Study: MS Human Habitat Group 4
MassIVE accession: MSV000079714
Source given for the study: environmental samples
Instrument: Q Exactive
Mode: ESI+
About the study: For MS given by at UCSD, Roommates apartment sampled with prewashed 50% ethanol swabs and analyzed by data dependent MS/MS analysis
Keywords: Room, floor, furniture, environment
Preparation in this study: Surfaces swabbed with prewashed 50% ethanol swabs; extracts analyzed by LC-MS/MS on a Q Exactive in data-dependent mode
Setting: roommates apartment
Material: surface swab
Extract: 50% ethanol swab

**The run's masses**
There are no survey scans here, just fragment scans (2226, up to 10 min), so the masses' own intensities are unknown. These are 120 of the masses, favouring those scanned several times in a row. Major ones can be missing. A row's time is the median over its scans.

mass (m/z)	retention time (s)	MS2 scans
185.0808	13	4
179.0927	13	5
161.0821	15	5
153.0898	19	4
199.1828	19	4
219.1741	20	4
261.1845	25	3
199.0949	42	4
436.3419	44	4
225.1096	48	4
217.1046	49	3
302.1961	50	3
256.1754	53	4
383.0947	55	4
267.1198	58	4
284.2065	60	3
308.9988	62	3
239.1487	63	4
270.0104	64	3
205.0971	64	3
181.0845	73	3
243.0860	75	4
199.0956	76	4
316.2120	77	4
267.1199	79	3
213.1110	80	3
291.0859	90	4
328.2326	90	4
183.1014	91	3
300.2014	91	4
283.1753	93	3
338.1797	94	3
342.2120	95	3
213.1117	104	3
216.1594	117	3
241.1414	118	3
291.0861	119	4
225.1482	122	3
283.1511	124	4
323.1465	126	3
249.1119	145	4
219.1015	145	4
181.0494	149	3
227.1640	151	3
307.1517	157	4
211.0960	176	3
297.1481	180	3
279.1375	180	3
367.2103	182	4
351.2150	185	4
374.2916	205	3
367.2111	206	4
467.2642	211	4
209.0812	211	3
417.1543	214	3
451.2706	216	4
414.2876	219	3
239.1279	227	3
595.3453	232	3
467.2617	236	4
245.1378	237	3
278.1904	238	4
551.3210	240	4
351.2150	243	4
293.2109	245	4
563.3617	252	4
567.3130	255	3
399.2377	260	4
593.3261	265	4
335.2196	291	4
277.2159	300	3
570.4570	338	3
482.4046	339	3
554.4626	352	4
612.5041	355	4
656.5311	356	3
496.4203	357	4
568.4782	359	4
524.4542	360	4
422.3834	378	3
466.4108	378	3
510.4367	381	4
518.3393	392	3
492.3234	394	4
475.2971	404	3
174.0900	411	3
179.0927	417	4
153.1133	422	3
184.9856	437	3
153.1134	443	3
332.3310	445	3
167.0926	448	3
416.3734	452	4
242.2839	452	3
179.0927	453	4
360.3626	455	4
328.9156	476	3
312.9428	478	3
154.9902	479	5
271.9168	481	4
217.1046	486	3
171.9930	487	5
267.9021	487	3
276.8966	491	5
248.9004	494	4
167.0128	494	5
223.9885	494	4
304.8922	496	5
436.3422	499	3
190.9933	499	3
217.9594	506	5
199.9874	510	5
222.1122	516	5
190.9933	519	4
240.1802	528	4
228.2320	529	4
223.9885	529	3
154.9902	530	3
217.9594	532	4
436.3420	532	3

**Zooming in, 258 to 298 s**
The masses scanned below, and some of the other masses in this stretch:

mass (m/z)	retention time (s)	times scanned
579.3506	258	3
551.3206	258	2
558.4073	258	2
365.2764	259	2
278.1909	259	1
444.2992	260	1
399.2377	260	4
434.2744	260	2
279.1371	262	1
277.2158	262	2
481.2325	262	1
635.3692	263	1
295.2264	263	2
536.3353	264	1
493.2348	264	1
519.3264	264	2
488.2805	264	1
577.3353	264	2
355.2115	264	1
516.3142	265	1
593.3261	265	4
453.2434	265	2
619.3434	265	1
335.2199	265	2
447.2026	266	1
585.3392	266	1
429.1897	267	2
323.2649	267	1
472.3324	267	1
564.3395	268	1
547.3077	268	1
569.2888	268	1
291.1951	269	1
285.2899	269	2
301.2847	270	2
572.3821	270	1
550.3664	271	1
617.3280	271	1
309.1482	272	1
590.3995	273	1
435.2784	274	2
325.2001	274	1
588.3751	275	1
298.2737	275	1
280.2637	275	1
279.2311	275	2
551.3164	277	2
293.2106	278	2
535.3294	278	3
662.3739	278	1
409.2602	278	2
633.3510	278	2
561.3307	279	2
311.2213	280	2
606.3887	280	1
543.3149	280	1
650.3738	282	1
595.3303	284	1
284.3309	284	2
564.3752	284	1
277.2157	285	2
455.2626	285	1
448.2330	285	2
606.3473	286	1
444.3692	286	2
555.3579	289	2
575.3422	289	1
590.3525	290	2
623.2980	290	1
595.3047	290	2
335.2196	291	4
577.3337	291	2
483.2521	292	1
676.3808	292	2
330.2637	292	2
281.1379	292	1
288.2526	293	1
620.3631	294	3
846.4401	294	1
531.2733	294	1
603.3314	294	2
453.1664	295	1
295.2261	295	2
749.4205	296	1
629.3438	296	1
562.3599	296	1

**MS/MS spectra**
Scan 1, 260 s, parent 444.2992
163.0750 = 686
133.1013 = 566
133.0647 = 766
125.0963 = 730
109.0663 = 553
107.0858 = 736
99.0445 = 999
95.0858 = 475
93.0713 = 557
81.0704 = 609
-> Low-mass fragments fit 133.1013 C10H13+, 125.0963 C8H13O+, 107.0858 C8H11+, 99.0445 C5H7O2+, 95.0858 C7H11+, 81.0704 C6H9+. No formula scored well. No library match.

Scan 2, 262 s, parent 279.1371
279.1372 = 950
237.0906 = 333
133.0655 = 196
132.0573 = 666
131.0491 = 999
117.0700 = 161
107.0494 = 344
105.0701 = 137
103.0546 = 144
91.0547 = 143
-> Best ion formula, uncertain: C19H19O2+.
Annotated peaks:
  91.0547 C7H7+
  103.0546 C8H7+
  105.0701 C8H9+
  107.0494 C7H7O+
  117.0700 C9H9+
  131.0491 C9H7O+
  132.0573 C9H8O+•
  133.0655 C9H9O+
  237.0906 C16H13O2+
  279.1372 C19H19O2+ precursor

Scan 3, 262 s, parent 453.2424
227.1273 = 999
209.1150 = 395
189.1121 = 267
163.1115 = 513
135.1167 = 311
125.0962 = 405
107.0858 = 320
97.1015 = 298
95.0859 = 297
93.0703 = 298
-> Possibly a dimer of the ion at 227.1273. Low-mass fragments fit 135.1167 C10H15+, 125.0962 C8H13O+, 107.0858 C8H11+, 97.1015 C7H13+, 95.0859 C7H11+, 93.0703 C7H9+. No formula scored well. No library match.

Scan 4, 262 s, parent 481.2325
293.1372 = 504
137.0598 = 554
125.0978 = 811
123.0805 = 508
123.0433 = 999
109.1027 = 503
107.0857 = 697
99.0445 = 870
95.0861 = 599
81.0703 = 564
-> Low-mass fragments fit 123.0805 C8H11O+, 107.0857 C8H11+, 99.0445 C5H7O2+, 95.0861 C7H11+, 81.0703 C6H9+. No formula scored well. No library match.

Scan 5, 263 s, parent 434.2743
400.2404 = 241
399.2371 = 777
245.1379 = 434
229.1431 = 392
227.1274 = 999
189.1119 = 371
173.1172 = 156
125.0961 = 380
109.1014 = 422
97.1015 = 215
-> Likely formula C21H36O8 ([M+NH4]+, ion C21H40NO8+).
Annotated peaks:
  97.1015 C7H13+
  109.1014 C8H13+
  125.0961 C8H13O+
  173.1172 C9H17O3+
  189.1119 C9H17O4+
  227.1274 C12H19O4+
  229.1431 C12H21O4+
  245.1379 C12H21O5+
  399.2371 C21H35O7+

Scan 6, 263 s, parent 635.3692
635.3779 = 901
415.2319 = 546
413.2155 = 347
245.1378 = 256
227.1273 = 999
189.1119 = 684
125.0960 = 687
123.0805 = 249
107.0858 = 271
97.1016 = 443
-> Low-mass fragments fit 125.0960 C8H13O+, 123.0805 C8H11O+, 107.0858 C8H11+, 97.1016 C7H13+. No formula scored well. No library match.

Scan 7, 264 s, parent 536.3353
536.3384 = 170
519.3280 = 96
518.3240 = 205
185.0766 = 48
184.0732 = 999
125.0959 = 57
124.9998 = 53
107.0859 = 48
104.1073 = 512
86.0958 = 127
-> Tentatively the lipid LPC 18:2;O (C26H50NO8P, [M+H]+).
Annotated peaks:
  86.0958 C5H12N+
  104.1073 C5H14NO+
  107.0859 C8H11+
  124.9998 C2H6O4P+
  125.0959 C8H13O+
  184.0732 C5H15NO4P+
  518.3240 C26H49NO7P+
  536.3384 C26H51NO8P+ precursor

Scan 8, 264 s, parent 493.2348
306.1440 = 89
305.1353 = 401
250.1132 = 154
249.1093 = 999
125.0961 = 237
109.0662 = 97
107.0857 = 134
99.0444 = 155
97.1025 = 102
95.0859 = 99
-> Low-mass fragments fit 125.0961 C8H13O+, 107.0857 C8H11+, 99.0444 C5H7O2+, 95.0859 C7H11+. No formula scored well. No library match.

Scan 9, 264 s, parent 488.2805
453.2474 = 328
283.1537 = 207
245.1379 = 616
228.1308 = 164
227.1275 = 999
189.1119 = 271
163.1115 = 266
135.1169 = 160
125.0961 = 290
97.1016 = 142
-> Low-mass fragments fit 135.1169 C10H15+, 125.0961 C8H13O+, 97.1016 C7H13+. No formula scored well. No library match.

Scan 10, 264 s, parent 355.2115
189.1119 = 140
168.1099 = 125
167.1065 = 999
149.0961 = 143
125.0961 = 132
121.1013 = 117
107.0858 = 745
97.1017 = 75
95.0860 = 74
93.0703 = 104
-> Likely formula C19H30O6 ([M+H]+, ion C19H31O6+).
Annotated peaks:
  93.0703 C7H9+
  95.0860 C7H11+
  97.1017 C7H13+
  107.0858 C8H11+
  121.1013 C9H13+
  125.0961 C8H13O+
  149.0961 C10H13O+
  167.1065 C10H15O2+
  189.1119 C9H17O4+

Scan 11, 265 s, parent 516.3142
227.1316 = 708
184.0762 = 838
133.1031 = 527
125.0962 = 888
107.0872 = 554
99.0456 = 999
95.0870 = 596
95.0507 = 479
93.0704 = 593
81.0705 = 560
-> Low-mass fragments fit 125.0962 C8H13O+, 93.0704 C7H9+, 81.0705 C6H9+. No formula scored well. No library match.

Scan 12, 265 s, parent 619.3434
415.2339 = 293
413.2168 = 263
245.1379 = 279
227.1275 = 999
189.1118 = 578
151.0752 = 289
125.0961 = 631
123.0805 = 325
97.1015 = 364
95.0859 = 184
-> Best ion formula, uncertain: C29H51N2O12+. Another ion of the same compound would help confirm this.
Annotated peaks:
  95.0859 C7H11+
  97.1015 C7H13+
  123.0805 C8H11O+
  125.0961 C8H13O+
  151.0752 C9H11O2+
  189.1118 C9H17O4+
  227.1275 C12H19O4+
  245.1379 C12H21O5+
  413.2168 C21H33O8+
  415.2339 C21H35O8+

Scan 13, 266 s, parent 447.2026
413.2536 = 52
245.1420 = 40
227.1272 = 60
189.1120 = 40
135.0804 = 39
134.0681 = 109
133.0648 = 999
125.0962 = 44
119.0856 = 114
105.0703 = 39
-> Likely formula C24H30O8 ([M+H]+, ion C24H31O8+).
Annotated peaks:
  119.0856 C9H11+
  125.0962 C8H13O+
  133.0648 C9H9O+
  227.1272 C12H19O4+

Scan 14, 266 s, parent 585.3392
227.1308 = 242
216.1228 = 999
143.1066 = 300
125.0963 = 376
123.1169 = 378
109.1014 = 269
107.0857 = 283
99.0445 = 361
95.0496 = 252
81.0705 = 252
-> Low-mass fragments fit 143.1066 C8H15O2+, 125.0963 C8H13O+, 123.1169 C9H15+, 109.1014 C8H13+, 107.0857 C8H11+, 99.0445 C5H7O2+, 95.0496 C6H7O+, 81.0705 C6H9+. Ranked ion formulas (unconfirmed): C29H49N2O10+ 0.11. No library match.

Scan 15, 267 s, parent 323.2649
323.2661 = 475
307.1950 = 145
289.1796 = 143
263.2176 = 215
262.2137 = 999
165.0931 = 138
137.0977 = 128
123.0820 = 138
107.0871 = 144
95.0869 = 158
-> The ion is C17H36N2NaO2+. Another ion of the same compound would help confirm this.

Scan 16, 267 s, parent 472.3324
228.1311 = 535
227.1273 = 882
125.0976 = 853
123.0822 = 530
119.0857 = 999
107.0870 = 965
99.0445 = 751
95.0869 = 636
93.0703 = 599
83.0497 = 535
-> Low-mass fragments fit 119.0857 C9H11+, 99.0445 C5H7O2+, 93.0703 C7H9+, 83.0497 C5H7O+. No formula scored well. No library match.

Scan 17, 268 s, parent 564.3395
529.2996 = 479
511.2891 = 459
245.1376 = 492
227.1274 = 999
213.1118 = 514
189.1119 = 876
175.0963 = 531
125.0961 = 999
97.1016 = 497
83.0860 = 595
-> Best ion formula, uncertain: C27H50NO11+.
Annotated peaks:
  83.0860 C6H11+
  97.1016 C7H13+
  125.0961 C8H13O+
  175.0963 C8H15O4+
  189.1119 C9H17O4+
  213.1118 C11H17O4+
  227.1274 C12H19O4+
  245.1376 C12H21O5+
  511.2891 C27H43O9+
  529.2996 C27H45O10+

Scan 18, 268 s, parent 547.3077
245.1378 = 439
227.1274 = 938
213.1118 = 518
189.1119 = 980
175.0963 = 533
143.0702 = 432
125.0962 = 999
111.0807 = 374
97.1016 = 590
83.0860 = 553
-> Best ion formula, uncertain: C27H47O11+.
Annotated peaks:
  83.0860 C6H11+
  97.1016 C7H13+
  111.0807 C7H11O+
  125.0962 C8H13O+
  143.0702 C7H11O3+
  175.0963 C8H15O4+
  189.1119 C9H17O4+
  213.1118 C11H17O4+
  227.1274 C12H19O4+
  245.1378 C12H21O5+

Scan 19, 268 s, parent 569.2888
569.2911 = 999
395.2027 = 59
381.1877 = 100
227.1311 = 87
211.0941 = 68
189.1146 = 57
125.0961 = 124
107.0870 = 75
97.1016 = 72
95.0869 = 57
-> Low-mass fragments fit 125.0961 C8H13O+, 97.1016 C7H13+. No formula scored well. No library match.

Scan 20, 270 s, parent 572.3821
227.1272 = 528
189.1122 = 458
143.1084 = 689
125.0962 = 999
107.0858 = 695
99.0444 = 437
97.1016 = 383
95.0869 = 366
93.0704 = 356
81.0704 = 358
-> Low-mass fragments fit 125.0962 C8H13O+, 107.0858 C8H11+, 99.0444 C5H7O2+, 97.1016 C7H13+, 93.0704 C7H9+, 81.0704 C6H9+. No formula scored well. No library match.

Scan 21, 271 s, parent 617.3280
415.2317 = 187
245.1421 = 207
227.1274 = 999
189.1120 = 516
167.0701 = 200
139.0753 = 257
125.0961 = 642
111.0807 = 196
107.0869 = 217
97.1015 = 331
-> Low-mass fragments fit 125.0961 C8H13O+, 111.0807 C7H11O+, 97.1015 C7H13+. Ranked ion formulas (unconfirmed): C29H49N2O12+ 0.26. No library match.

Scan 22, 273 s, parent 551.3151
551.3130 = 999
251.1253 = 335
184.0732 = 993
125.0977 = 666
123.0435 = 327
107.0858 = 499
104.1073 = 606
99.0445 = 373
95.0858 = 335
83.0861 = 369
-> Low-mass fragments fit 107.0858 C8H11+, 104.1073 C5H14NO+, 99.0445 C5H7O2+, 95.0858 C7H11+, 83.0861 C6H11+. No formula scored well. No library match.

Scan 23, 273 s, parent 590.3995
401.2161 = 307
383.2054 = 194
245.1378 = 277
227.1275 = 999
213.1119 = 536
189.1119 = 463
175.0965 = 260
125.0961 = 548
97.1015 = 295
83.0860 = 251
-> Low-mass fragments fit 125.0961 C8H13O+, 97.1015 C7H13+, 83.0860 C6H11+. No formula scored well. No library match.

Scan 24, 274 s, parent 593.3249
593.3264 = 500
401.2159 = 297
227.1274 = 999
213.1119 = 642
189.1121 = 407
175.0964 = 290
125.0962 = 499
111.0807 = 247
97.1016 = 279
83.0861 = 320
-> Low-mass fragments fit 125.0962 C8H13O+, 111.0807 C7H11O+, 97.1016 C7H13+, 83.0861 C6H11+. No formula scored well. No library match.

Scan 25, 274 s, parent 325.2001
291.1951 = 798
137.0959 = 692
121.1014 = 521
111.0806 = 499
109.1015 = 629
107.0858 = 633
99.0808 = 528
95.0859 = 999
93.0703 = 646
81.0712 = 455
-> Tentatively the lipid FA 18:4;O3 (C18H28O5, [M+H]+).

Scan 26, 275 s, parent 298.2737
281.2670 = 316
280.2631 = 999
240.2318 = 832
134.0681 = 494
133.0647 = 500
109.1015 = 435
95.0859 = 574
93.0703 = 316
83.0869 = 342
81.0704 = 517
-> The ion is C18H36NO2+.

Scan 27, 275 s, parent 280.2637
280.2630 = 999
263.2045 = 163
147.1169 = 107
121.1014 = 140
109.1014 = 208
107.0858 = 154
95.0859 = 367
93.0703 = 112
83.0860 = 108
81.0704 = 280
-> The ion is C18H34NO+.

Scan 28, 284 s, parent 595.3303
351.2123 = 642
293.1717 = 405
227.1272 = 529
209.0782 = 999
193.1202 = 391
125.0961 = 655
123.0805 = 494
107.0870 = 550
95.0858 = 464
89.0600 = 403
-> Low-mass fragments fit 125.0961 C8H13O+, 123.0805 C8H11O+, 95.0858 C7H11+, 89.0600 C4H9O2+. No formula scored well. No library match.

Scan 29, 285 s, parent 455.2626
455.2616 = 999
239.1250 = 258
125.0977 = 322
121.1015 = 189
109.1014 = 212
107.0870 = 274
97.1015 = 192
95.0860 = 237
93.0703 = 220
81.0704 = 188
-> Low-mass fragments fit 121.1015 C9H13+, 109.1014 C8H13+, 97.1015 C7H13+, 95.0860 C7H11+, 93.0703 C7H9+, 81.0704 C6H9+. No formula scored well. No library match.

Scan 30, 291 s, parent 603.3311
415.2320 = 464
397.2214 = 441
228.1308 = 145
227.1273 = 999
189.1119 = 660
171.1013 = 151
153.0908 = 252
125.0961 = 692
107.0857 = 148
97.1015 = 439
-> Low-mass fragments fit 125.0961 C8H13O+, 107.0857 C8H11+, 97.1015 C7H13+. No formula scored well. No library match.

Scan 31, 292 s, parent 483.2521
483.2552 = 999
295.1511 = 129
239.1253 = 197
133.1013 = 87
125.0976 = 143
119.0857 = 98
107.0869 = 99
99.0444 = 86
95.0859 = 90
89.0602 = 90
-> Low-mass fragments fit 133.1013 C10H13+, 119.0857 C9H11+, 99.0444 C5H7O2+, 95.0859 C7H11+, 89.0602 C4H9O2+. No formula scored well. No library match.

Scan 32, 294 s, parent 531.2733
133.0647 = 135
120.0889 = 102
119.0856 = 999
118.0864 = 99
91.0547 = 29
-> Ranked ion formulas (unconfirmed): C25H43N2O8S+ 0.56. Assuming C25H43N2O8S+: assigned product ions: 133.0647 C9H9O+, 119.0856 C9H11+, 118.0864 C5H12NO2+. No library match.

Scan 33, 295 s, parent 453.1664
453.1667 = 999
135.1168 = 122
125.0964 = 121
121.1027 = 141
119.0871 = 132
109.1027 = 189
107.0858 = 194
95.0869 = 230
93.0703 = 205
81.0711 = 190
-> Low-mass fragments fit 135.1168 C10H15+, 125.0964 C8H13O+, 107.0858 C8H11+, 93.0703 C7H9+. No formula scored well. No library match.

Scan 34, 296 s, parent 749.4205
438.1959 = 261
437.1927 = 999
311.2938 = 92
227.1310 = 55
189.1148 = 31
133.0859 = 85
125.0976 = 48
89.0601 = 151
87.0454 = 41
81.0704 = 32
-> Low-mass fragments fit 133.0859 C6H13O3+, 89.0601 C4H9O2+. Ranked ion formulas (unconfirmed): C39H61N2O12+ 0.12. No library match.

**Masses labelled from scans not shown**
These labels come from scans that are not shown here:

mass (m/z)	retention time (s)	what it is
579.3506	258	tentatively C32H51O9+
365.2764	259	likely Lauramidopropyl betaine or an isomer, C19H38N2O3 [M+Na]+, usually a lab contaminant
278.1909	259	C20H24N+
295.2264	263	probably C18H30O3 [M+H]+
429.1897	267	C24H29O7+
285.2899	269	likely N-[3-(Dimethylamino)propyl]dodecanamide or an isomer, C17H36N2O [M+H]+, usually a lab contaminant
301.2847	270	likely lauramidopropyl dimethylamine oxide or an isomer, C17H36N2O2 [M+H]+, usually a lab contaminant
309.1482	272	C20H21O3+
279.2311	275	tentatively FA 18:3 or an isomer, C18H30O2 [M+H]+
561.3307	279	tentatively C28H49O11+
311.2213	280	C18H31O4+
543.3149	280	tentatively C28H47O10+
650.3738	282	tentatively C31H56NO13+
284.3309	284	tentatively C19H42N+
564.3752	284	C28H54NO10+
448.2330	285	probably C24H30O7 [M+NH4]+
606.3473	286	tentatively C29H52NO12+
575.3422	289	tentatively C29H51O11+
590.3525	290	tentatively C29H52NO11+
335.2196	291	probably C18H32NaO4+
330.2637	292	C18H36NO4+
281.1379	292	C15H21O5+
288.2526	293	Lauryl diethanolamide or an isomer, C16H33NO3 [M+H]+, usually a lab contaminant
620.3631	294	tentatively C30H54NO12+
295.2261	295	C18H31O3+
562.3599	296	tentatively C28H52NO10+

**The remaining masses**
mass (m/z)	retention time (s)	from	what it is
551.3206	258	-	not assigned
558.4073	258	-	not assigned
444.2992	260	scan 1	not assigned
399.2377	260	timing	probably [M+H-H2O]+ of the molecule that gives 434.2744 (C21H36O8)
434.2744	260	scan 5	probably C21H36O8 [M+NH4]+
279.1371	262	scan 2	tentatively C19H19O2+
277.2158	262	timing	probably [M+H-H2O]+ of the molecule that gives 295.2264 (C18H30O3)
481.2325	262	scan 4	not assigned
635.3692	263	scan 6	not assigned
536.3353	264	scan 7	tentatively LPC 18:2;O, C26H50NO8P [M+H]+
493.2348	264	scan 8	not assigned
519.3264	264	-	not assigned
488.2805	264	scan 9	not assigned
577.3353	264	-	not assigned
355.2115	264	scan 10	probably C19H30O6 [M+H]+
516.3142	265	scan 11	not assigned
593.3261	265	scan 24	not assigned
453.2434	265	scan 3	not assigned
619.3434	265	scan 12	tentatively C29H51N2O12+
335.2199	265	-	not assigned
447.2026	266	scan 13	probably C24H30O8 [M+H]+
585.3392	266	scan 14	not assigned
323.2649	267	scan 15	probably C17H36N2NaO2+
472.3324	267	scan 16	not assigned
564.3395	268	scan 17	tentatively C27H50NO11+
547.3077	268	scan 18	tentatively C27H47O11+
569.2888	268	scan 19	not assigned
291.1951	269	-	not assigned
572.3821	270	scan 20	not assigned
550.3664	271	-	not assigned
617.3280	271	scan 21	not assigned
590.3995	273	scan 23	not assigned
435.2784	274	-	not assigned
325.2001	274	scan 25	tentatively FA 18:4;O3, C18H28O5 [M+H]+
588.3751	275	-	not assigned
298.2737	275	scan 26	probably C18H36NO2+
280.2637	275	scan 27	probably C18H34NO+
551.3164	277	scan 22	not assigned
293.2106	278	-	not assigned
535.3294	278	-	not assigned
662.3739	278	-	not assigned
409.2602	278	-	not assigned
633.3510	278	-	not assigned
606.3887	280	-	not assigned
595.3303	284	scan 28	not assigned
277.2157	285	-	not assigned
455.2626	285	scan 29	not assigned
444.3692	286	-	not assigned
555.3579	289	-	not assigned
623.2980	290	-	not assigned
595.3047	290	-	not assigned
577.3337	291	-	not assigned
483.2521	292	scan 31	not assigned
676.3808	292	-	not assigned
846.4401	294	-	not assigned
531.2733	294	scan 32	not assigned
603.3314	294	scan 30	not assigned
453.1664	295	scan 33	not assigned
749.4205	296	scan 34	not assigned
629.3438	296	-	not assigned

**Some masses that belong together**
- At 260 s, 2 masses probably come from one molecule, C21H36O8: 434.2744 [M+NH4]+ and 399.2377 [M+H-H2O]+.
- At 263 s, 2 masses probably come from one molecule, C18H30O3: 295.2264 [M+H]+ and 277.2158 [M+H-H2O]+.